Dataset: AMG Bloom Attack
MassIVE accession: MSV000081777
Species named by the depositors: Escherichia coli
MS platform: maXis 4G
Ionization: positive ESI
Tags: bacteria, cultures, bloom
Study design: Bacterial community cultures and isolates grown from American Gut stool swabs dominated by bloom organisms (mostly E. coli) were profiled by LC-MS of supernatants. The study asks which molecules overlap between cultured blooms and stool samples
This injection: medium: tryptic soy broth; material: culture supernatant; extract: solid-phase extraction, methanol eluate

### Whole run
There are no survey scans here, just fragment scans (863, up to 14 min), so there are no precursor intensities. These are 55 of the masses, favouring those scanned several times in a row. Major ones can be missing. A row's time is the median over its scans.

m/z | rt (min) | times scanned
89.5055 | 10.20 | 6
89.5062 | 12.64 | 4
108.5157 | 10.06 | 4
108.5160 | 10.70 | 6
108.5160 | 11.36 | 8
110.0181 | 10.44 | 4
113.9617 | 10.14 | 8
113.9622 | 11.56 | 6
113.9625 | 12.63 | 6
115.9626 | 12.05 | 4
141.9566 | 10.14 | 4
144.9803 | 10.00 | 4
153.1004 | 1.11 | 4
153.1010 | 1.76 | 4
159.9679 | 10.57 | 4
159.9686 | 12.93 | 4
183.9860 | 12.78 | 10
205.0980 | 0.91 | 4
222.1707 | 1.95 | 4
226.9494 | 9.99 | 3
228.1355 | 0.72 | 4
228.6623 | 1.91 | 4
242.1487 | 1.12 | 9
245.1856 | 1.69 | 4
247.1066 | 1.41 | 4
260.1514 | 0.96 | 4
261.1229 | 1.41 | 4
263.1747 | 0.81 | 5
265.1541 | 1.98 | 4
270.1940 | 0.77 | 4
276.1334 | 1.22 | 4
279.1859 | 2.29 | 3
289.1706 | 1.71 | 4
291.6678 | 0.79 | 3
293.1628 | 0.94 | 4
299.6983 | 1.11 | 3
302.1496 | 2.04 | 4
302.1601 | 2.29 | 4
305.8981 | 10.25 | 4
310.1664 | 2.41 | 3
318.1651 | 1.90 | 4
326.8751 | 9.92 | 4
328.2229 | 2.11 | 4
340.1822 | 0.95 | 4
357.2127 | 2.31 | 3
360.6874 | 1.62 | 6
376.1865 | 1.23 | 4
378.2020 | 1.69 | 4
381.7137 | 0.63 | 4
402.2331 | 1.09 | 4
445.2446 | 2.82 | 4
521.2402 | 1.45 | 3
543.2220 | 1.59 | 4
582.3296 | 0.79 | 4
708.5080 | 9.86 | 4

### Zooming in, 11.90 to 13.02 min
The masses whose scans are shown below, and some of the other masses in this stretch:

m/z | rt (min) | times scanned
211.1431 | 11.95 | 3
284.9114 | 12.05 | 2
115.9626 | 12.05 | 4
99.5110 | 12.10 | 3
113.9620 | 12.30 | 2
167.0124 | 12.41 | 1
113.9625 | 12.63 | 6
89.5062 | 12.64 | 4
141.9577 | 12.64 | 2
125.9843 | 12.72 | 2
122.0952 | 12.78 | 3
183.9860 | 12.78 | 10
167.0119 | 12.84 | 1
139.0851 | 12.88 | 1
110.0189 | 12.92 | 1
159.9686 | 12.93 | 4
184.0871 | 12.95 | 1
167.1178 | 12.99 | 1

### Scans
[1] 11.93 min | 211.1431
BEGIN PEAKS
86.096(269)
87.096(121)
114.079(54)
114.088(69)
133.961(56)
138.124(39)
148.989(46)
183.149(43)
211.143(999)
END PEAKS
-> Tentatively Cyclo(proline-leucine), CC(C)CC1NC(=O)C2CCCN2C1=O or a related isomer (C11H18N2O2, [M+H]+). Class: Carboxylic acids and derivatives.
Assigned peaks:
m/z 86.096 C5H12N+
m/z 183.149 C10H19N2O+
m/z 211.143 C11H19N2O2+ (precursor)

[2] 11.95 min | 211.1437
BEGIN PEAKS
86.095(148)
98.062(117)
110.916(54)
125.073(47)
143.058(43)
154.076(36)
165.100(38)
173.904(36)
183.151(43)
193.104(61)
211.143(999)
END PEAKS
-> C11H19N2O2+; most likely C11H18N2O2 as [M+H]+. No structure assigned.

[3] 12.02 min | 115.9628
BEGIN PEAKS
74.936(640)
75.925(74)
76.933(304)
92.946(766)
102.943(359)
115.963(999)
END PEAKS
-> Likely inorganic or metal-containing ion. This scan alone may not settle the call.

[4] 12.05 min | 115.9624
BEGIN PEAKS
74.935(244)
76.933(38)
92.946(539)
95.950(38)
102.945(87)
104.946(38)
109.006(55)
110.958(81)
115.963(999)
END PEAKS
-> Likely inorganic or metal-containing ion. This scan alone may not settle the call.

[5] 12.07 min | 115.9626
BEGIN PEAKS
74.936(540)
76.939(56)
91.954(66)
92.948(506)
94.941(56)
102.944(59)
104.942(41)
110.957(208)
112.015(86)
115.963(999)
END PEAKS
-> Likely inorganic or metal-containing ion. This scan alone may not settle the call.

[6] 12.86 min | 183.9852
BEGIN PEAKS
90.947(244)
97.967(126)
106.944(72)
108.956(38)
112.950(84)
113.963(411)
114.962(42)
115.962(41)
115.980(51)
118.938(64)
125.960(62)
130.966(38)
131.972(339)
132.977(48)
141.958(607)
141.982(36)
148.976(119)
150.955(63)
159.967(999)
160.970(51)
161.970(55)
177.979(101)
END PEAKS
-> Likely inorganic or metal-containing ion.

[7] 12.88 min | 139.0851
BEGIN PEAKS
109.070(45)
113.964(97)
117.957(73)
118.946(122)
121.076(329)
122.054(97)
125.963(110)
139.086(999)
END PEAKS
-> Ion formula C7H11N2O+; adduct and structure open. This scan alone may not settle the call.

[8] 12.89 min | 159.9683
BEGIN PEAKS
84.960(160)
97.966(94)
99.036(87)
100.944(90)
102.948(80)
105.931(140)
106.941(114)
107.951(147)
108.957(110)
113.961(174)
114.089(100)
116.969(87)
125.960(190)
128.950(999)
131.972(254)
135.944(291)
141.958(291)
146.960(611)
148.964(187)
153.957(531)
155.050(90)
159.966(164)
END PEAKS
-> Likely inorganic or metal-containing ion.

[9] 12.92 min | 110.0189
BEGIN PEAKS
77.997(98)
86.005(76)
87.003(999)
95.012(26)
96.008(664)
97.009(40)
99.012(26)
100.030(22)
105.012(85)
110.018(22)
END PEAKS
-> Likely inorganic or metal-containing ion.

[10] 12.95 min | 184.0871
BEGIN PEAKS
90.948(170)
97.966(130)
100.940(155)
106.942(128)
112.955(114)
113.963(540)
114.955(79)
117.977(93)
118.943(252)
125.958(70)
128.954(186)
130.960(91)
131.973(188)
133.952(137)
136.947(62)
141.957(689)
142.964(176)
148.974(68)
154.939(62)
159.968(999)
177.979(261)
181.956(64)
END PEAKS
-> Likely inorganic or metal-containing ion.

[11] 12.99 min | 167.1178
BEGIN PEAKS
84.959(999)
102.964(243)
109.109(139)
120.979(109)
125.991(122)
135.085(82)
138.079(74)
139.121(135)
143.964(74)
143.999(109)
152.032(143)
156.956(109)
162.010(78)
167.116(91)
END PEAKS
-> Tentative composition C9H15N2O+. This scan alone may not settle the call. Much of the strong signal is not assigned to this ion.

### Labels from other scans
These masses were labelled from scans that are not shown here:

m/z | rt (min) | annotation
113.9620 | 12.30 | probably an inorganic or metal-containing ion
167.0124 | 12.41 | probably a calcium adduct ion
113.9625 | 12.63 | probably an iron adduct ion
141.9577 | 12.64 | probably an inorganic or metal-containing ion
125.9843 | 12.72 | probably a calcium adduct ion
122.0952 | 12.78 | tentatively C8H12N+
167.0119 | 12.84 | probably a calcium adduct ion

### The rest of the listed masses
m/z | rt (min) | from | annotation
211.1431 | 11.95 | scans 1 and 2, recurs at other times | tentatively Cyclo(proline-leucine) or an isomer, C11H18N2O2 [M+H]+ (perhaps background, or a peak's tail)
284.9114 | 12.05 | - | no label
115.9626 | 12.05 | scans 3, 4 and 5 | probably an inorganic or metal-containing ion
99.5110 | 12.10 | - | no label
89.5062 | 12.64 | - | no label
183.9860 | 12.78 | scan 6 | probably an inorganic or metal-containing ion
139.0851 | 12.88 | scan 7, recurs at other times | probably C7H11N2O+ (perhaps background, or a peak's tail)
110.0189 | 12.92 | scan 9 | probably an inorganic or metal-containing ion
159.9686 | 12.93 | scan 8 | probably an inorganic or metal-containing ion
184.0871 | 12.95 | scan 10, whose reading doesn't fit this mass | no label
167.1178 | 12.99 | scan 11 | tentatively C9H15N2O+ (the spectrum may be mixed)